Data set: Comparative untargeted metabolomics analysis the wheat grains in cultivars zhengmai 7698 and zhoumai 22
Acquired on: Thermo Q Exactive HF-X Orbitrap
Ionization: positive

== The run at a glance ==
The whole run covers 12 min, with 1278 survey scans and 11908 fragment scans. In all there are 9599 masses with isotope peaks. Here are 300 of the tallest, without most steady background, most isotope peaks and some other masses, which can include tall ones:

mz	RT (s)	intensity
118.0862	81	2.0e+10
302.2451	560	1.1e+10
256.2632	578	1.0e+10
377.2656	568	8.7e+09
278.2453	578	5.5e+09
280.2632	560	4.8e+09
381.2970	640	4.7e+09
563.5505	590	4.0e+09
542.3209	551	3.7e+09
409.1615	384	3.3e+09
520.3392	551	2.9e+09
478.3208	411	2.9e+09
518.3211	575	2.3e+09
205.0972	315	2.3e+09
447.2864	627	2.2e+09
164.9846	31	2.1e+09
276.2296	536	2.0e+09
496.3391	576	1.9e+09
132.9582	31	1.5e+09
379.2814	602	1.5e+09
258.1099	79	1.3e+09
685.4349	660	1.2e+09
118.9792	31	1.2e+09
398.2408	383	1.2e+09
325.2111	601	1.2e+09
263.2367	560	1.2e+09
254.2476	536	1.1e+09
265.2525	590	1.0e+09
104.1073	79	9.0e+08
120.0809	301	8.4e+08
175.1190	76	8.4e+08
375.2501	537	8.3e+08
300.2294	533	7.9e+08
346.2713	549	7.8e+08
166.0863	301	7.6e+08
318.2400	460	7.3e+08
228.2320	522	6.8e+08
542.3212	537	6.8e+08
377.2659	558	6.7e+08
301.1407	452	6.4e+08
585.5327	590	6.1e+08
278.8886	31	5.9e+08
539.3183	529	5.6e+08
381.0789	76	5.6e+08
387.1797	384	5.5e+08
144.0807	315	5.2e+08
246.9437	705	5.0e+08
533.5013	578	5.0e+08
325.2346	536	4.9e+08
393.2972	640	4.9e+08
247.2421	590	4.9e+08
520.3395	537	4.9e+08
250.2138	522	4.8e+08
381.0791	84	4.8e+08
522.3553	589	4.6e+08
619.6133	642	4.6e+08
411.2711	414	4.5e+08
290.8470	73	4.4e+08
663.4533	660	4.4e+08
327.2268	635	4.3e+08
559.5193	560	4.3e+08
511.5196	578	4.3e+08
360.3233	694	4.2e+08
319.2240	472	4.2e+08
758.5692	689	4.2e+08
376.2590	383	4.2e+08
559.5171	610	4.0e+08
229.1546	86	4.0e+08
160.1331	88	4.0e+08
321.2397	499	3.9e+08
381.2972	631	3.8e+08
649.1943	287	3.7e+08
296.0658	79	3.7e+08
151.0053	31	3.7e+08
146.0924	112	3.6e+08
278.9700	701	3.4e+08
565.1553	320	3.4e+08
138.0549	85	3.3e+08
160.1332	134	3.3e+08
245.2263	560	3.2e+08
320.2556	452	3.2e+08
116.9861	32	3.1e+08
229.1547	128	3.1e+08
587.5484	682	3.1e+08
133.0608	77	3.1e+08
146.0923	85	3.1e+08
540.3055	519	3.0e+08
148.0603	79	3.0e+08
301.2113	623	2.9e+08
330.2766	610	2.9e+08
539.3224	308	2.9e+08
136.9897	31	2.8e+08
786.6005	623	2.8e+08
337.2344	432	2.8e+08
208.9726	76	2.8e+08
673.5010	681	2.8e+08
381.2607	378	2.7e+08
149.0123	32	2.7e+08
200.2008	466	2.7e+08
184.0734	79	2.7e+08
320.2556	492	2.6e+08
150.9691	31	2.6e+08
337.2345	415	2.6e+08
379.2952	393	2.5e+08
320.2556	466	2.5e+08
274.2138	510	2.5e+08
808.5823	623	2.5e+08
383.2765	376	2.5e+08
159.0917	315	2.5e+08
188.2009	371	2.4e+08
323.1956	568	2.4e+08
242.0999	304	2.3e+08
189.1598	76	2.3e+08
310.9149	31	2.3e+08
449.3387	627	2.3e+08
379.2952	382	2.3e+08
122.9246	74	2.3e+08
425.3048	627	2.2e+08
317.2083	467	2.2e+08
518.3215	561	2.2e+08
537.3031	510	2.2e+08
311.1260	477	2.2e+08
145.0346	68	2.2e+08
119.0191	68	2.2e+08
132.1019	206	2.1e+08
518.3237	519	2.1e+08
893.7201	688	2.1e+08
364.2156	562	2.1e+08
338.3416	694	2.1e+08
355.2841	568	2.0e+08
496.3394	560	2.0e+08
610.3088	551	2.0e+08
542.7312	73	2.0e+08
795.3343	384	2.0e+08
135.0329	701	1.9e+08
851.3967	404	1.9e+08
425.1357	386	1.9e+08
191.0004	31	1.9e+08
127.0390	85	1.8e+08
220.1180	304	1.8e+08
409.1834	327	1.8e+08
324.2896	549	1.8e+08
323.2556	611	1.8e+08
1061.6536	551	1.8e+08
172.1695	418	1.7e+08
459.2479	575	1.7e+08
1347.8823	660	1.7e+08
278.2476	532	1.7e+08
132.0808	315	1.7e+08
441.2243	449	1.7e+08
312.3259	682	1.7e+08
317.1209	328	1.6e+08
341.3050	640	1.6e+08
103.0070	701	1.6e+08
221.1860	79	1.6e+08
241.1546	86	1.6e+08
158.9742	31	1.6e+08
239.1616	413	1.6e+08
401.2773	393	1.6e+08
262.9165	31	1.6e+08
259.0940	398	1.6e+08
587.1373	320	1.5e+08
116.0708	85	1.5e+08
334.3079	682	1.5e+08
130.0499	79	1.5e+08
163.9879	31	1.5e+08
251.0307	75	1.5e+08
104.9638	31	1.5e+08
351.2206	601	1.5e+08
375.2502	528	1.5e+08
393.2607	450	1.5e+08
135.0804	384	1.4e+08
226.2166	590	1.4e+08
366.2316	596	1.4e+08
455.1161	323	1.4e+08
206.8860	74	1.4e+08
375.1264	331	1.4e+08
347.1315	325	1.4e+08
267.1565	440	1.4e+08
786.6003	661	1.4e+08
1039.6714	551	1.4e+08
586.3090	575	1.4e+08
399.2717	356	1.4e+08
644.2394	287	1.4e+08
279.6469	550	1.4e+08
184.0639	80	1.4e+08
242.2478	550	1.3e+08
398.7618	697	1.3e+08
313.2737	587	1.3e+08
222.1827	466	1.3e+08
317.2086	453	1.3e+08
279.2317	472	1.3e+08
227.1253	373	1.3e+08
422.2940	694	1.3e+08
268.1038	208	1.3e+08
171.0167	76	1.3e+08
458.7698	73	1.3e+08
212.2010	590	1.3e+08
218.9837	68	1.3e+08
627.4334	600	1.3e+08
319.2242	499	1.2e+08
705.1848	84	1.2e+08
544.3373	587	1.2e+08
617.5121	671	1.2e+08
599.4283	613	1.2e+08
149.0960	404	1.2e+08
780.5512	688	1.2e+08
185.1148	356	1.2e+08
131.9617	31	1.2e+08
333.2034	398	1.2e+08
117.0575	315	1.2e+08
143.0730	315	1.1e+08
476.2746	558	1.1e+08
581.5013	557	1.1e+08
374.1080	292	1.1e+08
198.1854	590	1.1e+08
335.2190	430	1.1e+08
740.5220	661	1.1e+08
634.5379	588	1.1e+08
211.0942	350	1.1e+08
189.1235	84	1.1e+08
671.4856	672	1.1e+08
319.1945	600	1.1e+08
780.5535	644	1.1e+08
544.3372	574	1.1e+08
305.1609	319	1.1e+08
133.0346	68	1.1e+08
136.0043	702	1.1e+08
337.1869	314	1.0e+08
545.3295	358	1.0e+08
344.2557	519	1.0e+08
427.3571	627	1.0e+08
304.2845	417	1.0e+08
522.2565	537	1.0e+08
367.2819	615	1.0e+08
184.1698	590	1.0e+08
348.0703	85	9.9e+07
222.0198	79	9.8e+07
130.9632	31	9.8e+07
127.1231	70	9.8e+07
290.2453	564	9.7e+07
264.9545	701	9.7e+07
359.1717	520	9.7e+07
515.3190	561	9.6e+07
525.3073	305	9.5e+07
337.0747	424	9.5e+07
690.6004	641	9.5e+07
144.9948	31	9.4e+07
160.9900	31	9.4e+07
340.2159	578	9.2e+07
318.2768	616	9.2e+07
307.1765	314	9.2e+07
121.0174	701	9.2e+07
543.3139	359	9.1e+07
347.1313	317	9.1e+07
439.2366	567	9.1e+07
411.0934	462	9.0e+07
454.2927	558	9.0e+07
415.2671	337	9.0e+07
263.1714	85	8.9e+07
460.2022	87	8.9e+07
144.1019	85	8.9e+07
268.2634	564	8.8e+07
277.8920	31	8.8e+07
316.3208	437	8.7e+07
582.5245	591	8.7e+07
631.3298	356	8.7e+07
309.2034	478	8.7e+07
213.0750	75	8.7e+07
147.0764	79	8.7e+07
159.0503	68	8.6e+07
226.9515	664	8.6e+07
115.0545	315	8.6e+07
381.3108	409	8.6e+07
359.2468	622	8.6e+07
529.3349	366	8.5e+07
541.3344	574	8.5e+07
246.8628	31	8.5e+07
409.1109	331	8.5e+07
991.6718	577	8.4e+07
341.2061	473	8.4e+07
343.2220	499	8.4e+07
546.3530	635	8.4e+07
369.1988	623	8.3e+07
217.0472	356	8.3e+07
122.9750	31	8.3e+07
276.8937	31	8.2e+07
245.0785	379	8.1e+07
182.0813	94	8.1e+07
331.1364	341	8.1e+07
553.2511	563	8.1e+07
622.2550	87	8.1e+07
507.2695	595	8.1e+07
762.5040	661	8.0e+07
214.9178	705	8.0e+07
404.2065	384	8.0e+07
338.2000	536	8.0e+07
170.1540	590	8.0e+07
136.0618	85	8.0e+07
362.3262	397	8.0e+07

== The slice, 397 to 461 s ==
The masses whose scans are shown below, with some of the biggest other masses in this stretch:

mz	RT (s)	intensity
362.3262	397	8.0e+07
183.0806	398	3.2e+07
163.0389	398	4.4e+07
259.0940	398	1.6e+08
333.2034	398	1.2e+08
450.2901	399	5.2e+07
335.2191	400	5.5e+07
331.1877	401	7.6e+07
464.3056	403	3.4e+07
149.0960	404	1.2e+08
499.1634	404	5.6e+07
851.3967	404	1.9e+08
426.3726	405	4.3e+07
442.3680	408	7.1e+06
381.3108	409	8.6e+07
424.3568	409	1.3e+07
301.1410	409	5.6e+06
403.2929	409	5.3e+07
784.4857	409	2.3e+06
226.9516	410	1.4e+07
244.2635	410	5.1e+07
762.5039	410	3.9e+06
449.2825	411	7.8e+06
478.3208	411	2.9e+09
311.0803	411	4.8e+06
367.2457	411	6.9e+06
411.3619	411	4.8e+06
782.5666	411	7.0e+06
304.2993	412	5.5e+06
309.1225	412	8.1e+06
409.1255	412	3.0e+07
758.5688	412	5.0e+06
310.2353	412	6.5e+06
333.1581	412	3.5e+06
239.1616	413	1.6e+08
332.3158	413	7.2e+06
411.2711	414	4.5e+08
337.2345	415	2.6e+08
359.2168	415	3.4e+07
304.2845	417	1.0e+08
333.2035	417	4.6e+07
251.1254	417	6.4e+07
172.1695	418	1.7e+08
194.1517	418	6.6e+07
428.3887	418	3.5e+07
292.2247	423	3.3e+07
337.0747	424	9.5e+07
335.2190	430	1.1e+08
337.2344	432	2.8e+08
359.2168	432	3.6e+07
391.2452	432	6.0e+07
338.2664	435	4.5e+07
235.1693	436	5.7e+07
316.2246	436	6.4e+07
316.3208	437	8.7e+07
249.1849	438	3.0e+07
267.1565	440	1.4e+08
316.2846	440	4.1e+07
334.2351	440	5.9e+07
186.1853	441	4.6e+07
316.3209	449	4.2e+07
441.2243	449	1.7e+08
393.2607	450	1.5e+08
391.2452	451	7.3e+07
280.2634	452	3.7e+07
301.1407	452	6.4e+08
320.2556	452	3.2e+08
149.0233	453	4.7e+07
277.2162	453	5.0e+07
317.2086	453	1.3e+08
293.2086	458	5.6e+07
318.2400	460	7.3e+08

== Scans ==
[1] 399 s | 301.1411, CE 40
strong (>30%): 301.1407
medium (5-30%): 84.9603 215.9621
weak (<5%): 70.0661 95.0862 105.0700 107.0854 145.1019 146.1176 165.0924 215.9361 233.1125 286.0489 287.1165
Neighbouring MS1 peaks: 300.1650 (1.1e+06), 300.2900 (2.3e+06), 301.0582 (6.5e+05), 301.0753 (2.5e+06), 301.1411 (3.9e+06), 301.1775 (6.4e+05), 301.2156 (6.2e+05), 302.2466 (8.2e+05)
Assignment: Low-mass fragments fit 146.1176 C7H16NO2+, 145.1019 C11H13+, 107.0854 C8H11+, 105.0700 C8H9+, 95.0862 C7H11+. The spectrum may be mixed.

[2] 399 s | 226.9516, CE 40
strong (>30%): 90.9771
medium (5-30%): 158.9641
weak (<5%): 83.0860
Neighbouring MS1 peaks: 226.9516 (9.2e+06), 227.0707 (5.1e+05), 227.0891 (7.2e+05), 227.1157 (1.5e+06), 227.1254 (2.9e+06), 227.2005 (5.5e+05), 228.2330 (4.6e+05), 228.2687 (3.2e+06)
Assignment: Reads as salt cluster ion. (p = 0.97)

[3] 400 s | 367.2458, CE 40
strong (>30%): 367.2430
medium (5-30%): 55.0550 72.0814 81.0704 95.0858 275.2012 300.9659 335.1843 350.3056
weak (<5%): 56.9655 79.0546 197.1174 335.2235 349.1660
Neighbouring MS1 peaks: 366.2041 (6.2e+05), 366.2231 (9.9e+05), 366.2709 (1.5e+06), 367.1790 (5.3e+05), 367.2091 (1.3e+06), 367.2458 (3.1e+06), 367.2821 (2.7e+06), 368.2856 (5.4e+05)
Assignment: Low-mass fragments fit 95.0858 C7H11+, 81.0704 C6H9+, 79.0546 C6H7+, 72.0814 C4H10N+. The spectrum may be mixed.

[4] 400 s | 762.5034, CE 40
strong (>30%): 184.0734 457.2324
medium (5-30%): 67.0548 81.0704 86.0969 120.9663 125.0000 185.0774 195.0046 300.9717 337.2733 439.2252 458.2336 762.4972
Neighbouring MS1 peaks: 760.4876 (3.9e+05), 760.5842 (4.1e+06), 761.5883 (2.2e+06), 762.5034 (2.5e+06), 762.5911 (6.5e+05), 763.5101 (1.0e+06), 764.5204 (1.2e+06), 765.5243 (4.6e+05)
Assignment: Ion formula probably C41H74NNaO8P+. (p = 0.57).
Annotated peaks:
- 457.2324 C21H39NaO7P+
- 439.2252 C23H36O6P+
- 337.2733 C19H38NaO3+
- 86.0969 C5H12N+
- 81.0704 C6H9+
- 67.0548 C5H7+

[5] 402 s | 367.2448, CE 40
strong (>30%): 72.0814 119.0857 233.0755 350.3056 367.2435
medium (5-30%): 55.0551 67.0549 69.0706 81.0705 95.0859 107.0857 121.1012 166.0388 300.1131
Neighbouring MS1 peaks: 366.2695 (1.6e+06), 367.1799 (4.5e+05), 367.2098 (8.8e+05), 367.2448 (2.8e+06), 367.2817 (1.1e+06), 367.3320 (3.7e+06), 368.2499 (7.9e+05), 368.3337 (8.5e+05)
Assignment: Low-mass fragments fit 121.1012 C9H13+, 119.0857 C9H11+, 107.0857 C8H11+, 95.0859 C7H11+, 81.0705 C6H9+, 72.0814 C4H10N+, 69.0706 C5H9+, 67.0549 C5H7+. The spectrum may be mixed.

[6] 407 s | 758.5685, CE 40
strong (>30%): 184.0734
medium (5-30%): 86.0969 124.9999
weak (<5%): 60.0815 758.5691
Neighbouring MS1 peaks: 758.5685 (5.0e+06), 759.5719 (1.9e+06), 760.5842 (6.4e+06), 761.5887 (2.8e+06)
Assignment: [M+H]+ of PC 34:2, C42H80NO8P (rule-based lipid annotation). Sum composition; the individual chains are not resolved.
Annotated peaks:
- 758.5691 precursor
- 184.0734 C5H15NO4P+
- 124.9999 C2H6O4P+
- 86.0969 C5H12N+

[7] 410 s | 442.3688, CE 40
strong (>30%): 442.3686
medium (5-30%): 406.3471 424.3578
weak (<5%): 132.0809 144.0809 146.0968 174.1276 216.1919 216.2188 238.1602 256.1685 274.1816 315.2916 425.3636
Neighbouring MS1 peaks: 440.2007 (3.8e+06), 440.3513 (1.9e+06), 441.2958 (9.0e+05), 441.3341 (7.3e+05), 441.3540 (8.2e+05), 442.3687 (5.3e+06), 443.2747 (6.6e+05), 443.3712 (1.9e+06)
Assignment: Composition C29H48NO2+; not identified further. (p = 0.98).
Annotated peaks:
- 442.3686 precursor
- 424.3578 C29H46NO+
- 406.3471 C29H44N+
- 274.1816 C17H24NO2+
- 238.1602 C17H20N+
- 174.1276 C12H16N+
- 146.0968 C10H12N+
- 144.0809 C10H10N+
- 132.0809 C9H10N+

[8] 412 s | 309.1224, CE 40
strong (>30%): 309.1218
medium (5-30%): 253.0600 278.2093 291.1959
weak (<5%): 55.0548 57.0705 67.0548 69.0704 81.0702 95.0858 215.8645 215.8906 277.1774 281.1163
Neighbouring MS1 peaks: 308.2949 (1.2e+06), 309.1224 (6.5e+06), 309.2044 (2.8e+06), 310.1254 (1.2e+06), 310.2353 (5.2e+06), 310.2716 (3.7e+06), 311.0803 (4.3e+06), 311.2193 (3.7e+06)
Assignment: Precursor loses C4H8 to 253.0600. Low-mass fragments fit 95.0858 C7H11+, 81.0702 C6H9+, 69.0704 C5H9+, 67.0548 C5H7+, 57.0705 C4H9+, 55.0548 C4H7+.

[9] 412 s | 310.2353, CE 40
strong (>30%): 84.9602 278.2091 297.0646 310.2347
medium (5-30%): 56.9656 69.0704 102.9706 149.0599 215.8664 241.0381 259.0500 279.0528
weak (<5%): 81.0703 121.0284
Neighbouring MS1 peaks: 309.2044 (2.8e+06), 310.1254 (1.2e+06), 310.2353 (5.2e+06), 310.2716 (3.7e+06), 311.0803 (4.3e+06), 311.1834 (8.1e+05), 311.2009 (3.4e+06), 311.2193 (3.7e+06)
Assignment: Precursor loses CH4O to 278.2091. Low-mass fragments fit 69.0704 C5H9+.

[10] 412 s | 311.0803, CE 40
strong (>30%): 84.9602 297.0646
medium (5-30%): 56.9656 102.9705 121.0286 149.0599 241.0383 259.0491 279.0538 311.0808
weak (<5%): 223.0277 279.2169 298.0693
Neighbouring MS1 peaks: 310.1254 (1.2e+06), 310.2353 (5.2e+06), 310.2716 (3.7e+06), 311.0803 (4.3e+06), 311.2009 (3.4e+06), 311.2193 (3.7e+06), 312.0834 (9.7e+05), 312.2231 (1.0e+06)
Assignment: Likely calcium adduct ion: CaC13H19O6+. (p = 0.69) The spectrum may be mixed.

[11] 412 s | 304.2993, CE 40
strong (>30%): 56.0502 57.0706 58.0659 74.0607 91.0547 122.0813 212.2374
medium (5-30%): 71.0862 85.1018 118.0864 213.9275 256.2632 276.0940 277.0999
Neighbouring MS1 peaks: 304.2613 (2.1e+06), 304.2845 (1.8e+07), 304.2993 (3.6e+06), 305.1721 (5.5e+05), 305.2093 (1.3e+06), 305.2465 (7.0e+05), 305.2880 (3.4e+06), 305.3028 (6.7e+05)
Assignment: [M]+ of C21H38N; probably Benzododecinium, CCCCCCCCCCCC[N+](C)(C)Cc1ccccc1 or a near isomer. (p = 0.80) Likely class: Benzene and substituted derivatives. The spectrum may be mixed.
Annotated peaks:
- 212.2374 C14H30N+
- 91.0547 C7H7+
- 85.1018 C6H13+
- 71.0862 C5H11+
- 58.0659 C3H8N+
- 57.0706 C4H9+
- 56.0502 C3H6N+

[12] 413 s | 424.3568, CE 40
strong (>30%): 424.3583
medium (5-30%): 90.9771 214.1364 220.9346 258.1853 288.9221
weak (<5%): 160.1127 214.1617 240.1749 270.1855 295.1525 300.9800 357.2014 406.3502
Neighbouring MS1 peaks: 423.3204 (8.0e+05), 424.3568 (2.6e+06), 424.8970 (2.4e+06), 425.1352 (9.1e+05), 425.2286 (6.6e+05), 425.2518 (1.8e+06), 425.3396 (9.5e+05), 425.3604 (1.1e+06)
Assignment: Comes out with scan 7, whose fragments include this mass, so it may be a piece formed before the scan. Without that clue: Ion formula probably C29H46NO+. This ion alone may not settle the call. The spectrum may be mixed.

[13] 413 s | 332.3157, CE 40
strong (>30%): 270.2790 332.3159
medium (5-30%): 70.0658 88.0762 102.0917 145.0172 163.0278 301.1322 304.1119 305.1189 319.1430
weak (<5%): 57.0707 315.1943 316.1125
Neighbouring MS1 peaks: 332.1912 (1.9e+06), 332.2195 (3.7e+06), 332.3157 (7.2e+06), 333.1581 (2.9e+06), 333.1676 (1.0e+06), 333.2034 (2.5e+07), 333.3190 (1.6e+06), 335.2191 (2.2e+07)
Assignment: Ion formula probably C19H42NO3+. (p = 0.63).
Annotated peaks:
- 332.3159 precursor
- 270.2790 C17H36NO+
- 57.0707 C4H9+

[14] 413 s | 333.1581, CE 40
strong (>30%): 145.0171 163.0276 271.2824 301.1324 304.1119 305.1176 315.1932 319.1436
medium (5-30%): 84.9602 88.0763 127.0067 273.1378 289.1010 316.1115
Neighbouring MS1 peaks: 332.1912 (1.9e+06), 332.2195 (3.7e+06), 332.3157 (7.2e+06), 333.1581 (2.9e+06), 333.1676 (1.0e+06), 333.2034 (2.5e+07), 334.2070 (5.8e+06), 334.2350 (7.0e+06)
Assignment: Precursor loses CH4O to 301.1324. Low-mass fragments fit 88.0763 C4H10NO+. The spectrum may be mixed.

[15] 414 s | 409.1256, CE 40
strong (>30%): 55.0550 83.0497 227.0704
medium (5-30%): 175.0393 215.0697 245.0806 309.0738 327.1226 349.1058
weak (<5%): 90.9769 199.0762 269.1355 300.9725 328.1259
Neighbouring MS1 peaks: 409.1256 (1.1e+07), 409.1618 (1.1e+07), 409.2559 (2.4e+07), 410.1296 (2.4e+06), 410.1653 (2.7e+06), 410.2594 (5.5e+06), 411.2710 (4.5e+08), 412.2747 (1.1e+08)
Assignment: Likely formula C21H22O7 ([M+Na]+, ion C21H22NaO7+). (p = 0.97). Likely class: Coumarins and derivatives.
Chance of each structure for C21H22O7 [M+Na]+:
- 0.27 CC=C(C)C(=O)OC1C(OC(C)=O)c2c(ccc3ccc(=O)oc23)OC1(C)C
- 0.22 Samidin, CC(=O)OC1c2c(ccc3ccc(=O)oc23)OC(C)(C)C1OC(=O)C=C(C)C
- 0.05 CC=C(C)C(=O)OC1C(=O)Oc2c(ccc3c2C=CC(C)(C)O3)C1OC(C)=O
- 0.04 Isosamidin, CC(=O)OC1C(OC(=O)C=C(C)C)c2c(ccc3ccc(=O)oc23)OC1(C)C
- 0.42 not listed
Annotated peaks:
- 349.1058 C19H18NaO5+
- 327.1226 C19H19O5+
- 309.0738 C16H14NaO5+
- 227.0704 C14H11O3+
- 175.0393 C10H7O3+
- 83.0497 C5H7O+
- 55.0550 C4H7+

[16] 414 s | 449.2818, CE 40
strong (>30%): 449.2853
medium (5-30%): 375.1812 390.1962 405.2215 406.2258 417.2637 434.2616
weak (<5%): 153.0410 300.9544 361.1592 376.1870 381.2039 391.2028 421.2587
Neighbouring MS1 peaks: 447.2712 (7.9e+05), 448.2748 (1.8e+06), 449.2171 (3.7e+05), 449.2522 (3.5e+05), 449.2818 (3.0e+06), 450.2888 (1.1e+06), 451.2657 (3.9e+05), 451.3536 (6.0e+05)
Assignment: No confident match or formula.

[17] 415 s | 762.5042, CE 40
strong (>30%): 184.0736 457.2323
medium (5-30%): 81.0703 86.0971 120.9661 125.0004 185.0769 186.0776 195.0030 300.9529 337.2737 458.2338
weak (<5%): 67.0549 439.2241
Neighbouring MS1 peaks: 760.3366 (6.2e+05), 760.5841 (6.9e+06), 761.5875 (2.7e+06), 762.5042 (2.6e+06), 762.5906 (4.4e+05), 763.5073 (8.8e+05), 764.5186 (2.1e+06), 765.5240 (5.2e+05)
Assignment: Ion formula probably C41H74NNaO8P+. (p = 0.57).
Annotated peaks:
- 457.2323 C21H39NaO7P+
- 439.2241 C21H37NaO6P+
- 337.2737 C21H37O3+
- 195.0030 C3H9NaO6P+
- 86.0971 C5H12N+
- 81.0703 C6H9+
- 67.0549 C5H7+

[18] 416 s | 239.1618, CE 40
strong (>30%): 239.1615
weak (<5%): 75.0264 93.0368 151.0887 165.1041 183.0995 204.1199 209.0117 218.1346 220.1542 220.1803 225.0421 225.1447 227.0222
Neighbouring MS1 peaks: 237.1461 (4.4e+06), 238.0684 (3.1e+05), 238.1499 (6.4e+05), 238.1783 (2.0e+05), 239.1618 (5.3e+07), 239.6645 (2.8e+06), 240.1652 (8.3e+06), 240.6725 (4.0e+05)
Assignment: Reads as siloxane background ion. A better scan would help confirm this. (p = 0.93)

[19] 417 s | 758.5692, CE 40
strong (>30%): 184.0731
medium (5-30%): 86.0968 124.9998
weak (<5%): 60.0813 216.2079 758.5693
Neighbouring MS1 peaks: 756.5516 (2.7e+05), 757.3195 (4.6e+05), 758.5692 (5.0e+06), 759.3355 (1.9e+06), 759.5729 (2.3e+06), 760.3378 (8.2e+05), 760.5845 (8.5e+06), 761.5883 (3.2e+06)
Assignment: Level 3: PC 34:2 | C42H80NO8P | [M+H]+.
Annotated peaks:
- 758.5693 precursor
- 184.0731 C5H15NO4P+
- 124.9998 C2H6O4P+
- 86.0968 C5H12N+

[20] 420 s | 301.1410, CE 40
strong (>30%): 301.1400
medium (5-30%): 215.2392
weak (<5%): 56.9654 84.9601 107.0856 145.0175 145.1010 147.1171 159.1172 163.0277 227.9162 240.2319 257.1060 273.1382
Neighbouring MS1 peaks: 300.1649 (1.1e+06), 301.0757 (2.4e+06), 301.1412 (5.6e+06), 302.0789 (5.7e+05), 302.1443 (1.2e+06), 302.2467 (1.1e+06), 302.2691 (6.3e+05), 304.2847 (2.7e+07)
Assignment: Low-mass fragments fit 159.1172 C12H15+, 147.1171 C11H15+, 107.0856 C8H11+.

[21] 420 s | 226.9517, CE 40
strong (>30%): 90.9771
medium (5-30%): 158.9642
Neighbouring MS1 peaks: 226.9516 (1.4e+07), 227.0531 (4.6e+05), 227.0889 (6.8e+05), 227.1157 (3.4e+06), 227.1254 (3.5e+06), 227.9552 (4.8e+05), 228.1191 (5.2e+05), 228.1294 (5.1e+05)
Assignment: Reads as salt cluster ion. (p = 0.65)

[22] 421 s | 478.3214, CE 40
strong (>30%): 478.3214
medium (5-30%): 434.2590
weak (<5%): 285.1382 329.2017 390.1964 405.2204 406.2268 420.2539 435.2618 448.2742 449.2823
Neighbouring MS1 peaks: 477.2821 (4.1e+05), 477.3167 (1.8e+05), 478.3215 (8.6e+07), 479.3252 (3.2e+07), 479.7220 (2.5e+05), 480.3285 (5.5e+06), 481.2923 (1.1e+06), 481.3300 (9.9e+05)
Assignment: [M+H]+ of C33H39N3; best candidate, uncertain: CCN=C1C=CC(=C(c2ccc(N(CC)CC)cc2)c2ccc(N(CC)CC)cc2)c2ccccc21. (p = 0.53). Likely class: Benzene and substituted derivatives.
Chance of each structure:
- 0.53 CCN=C1C=CC(=C(c2ccc(N(CC)CC)cc2)c2ccc(N(CC)CC)cc2)c2ccccc21 as [M+H]+
- 0.08 cascade blue, CCNc1cc(C(=C2C=CC(=[N+](CC)CC)C=C2)c2ccc(N(CC)CC)cc2)cc2ccccc12 as [M]+
- 0.06 CCN=C1C=C(c2ccc(N(CC)CC)cc2)C(=Cc2ccc(N(CC)CC)cc2)c2ccccc21 as [M+H]+
- 0.33 not listed
Annotated peaks:
- 478.3214 precursor
- 449.2823 C31H35N3+•
- 434.2590 C30H32N3+
- 329.2017 C23H25N2+

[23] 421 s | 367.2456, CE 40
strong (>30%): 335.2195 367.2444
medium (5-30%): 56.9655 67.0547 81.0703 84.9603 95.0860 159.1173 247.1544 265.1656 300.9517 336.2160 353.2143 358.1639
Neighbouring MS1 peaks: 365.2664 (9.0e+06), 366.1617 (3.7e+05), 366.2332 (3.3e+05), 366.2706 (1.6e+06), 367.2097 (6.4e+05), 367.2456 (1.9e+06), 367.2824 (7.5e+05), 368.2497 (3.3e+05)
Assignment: Ion formula probably C19H36NaO5+. This ion alone may not settle the call. (p = 0.57).
Annotated peaks:
- 367.2444 precursor
- 335.2195 C18H32NaO4+
- 247.1544 C12H23O5+
- 159.1173 C12H15+
- 95.0860 C7H11+
- 81.0703 C6H9+
- 67.0547 C5H7+

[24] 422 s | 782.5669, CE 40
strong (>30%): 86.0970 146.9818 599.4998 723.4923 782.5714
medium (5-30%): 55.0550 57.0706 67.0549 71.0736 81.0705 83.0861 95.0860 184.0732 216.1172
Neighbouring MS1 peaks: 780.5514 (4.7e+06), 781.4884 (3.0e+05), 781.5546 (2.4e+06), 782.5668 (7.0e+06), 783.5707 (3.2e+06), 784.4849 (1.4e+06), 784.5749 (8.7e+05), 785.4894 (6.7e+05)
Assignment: Ion formula probably C42H82NNaO8P+. (p = 0.64).
Annotated peaks:
- 782.5714 precursor
- 146.9818 C2H5NaO4P+
- 95.0860 C7H11+
- 86.0970 C5H12N+
- 83.0861 C6H11+
- 81.0705 C6H9+
- 67.0549 C5H7+
- 57.0706 C4H9+
- 55.0550 C4H7+

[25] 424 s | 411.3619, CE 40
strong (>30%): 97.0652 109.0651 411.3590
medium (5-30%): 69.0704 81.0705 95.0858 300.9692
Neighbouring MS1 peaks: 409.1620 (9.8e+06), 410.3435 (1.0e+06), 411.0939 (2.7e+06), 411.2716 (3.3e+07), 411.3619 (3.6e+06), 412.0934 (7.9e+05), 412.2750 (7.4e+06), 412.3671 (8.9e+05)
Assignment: Ion formula probably C29H47O+. (p = 0.86) Likely class: Steroids and steroid derivatives. A better scan would help confirm this. The spectrum may be mixed.
Chance of each structure for C29H46O [M+H]+:
- 0.16 Stigmasta-4,22-dien-3-one, CCC(C=CC(C)C1CCC2C3CCC4=CC(=O)CCC4(C)C3CCC12C)C(C)C
- 0.07 CCC(=CCC(C)C)C(C)C1CCC2C3CCC4=CC(=O)CCC4(C)C3CCC12C
- 0.07 CC(C)=C(C)CCC(C)C1CCC2C3C(C)CC4=CC(=O)CCC4(C)C3CCC12C
- 0.06 C=C(CCC(C)C1CCC2C3CCC4=CC(=O)CCC4(C)C3CCC12C)C(C)(C)C
- 0.05 C=C(C)C(C)(C)CCC(C)C1CCC2C3CCC4=CC(=O)CCC4(C)C3CCC12C
- 0.59 not listed
Annotated peaks:
- 411.3590 precursor
- 109.0651 C7H9O+
- 97.0652 C6H9O+
- 95.0858 C7H11+
- 81.0705 C6H9+
- 69.0704 C5H9+

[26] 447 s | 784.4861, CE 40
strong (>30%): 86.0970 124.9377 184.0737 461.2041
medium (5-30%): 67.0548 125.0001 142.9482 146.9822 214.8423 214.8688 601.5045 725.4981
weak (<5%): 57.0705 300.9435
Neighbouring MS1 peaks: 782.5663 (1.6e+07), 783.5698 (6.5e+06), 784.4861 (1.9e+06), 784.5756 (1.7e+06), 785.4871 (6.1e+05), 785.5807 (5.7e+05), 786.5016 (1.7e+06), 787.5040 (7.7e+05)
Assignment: Low-mass fragments fit 86.0970 C5H12N+, 67.0548 C5H7+.

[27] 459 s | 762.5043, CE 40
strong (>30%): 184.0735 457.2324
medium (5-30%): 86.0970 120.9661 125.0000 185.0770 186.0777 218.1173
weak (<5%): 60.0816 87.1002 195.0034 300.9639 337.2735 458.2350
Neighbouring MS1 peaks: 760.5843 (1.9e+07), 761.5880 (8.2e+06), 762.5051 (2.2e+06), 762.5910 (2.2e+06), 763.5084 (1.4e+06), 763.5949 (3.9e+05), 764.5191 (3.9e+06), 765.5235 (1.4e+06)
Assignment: Ion formula probably C41H74NNaO8P+. (p = 0.57).
Annotated peaks:
- 457.2324 C21H39NaO7P+
- 218.1173 C13H16NO2+
- 86.0970 C5H12N+

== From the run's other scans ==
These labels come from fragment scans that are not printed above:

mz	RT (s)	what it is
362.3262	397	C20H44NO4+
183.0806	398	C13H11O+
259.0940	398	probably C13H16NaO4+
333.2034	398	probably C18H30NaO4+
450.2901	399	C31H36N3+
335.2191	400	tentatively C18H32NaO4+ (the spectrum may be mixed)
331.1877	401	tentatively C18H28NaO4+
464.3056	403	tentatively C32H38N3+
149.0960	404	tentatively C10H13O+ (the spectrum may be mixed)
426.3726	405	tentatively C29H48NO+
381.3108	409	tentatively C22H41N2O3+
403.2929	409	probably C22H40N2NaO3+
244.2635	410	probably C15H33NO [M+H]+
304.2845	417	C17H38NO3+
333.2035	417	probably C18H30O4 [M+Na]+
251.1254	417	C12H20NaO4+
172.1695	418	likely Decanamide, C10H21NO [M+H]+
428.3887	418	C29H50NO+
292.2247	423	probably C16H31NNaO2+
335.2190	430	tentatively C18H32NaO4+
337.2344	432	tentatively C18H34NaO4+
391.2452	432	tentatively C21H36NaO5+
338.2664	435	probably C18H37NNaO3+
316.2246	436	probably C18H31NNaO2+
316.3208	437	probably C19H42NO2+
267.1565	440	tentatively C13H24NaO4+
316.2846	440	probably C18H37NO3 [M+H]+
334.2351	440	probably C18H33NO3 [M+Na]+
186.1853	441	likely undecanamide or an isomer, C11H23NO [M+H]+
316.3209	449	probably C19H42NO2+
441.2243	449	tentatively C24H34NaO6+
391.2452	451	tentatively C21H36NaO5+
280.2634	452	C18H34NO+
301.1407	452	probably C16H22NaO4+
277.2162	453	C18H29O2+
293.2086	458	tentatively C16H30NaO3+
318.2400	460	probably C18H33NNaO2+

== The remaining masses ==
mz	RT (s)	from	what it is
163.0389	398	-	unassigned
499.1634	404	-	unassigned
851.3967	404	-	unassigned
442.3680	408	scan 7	C29H48NO2+
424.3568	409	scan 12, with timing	C29H46NO+, probably an in-source fragment of the molecule that gives 442.3680 (C29H48NO2+)
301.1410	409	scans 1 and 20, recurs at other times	unassigned (perhaps background, or a peak's tail)
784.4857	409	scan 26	unassigned
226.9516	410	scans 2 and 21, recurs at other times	probably a salt cluster ion (perhaps background, or a peak's tail)
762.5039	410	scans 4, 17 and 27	tentatively C41H74NNaO8P+
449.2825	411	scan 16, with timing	probably an in-source fragment of the molecule that gives 478.3208 (C33H39N3), usually a lab contaminant
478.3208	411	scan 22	tentatively CCN=C1C=CC(=C(c2ccc(N(CC)CC)cc2)c2ccc(N(CC)CC)cc2)c2ccccc21, C33H39N3 [M+H]+, usually a lab contaminant
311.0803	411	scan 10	probably a calcium adduct ion
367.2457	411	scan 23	tentatively C19H36NaO5+
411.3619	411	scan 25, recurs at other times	tentatively C29H47O+ (the spectrum may be mixed) (perhaps background, or a peak's tail)
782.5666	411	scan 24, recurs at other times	tentatively C42H82NNaO8P+ (perhaps background, or a peak's tail)
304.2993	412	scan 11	likely Benzododecinium or an isomer, C21H38N [M]+ (the spectrum may be mixed), usually a lab contaminant
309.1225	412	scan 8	unassigned
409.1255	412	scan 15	probably C21H22O7 [M+Na]+
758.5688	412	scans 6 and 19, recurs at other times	PC 34:2, C42H80NO8P [M+H]+ (perhaps background, or a peak's tail)
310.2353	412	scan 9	unassigned
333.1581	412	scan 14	unassigned
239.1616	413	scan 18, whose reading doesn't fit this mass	unassigned
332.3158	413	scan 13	tentatively C19H42NO3+
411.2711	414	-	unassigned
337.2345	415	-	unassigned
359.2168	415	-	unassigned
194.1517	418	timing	probably [M+Na]+ of the molecule that gives 172.1695 (likely Decanamide)
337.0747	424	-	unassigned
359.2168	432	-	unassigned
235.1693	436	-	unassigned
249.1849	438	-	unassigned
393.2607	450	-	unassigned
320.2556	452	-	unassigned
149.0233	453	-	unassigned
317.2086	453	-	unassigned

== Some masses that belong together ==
- At 411 s, 2 masses probably come from one molecule, tentatively CCN=C1C=CC(=C(c2ccc(N(CC)CC)cc2)c2ccc(N(CC)CC)cc2)c2ccccc21 (C33H39N3), usually a lab contaminant: 478.3208 [M+H]+ and 449.2825 fragment.
- At 418 s, 2 masses probably come from one molecule, likely Decanamide (C10H21NO): 172.1695 [M+H]+ and 194.1517 [M+Na]+.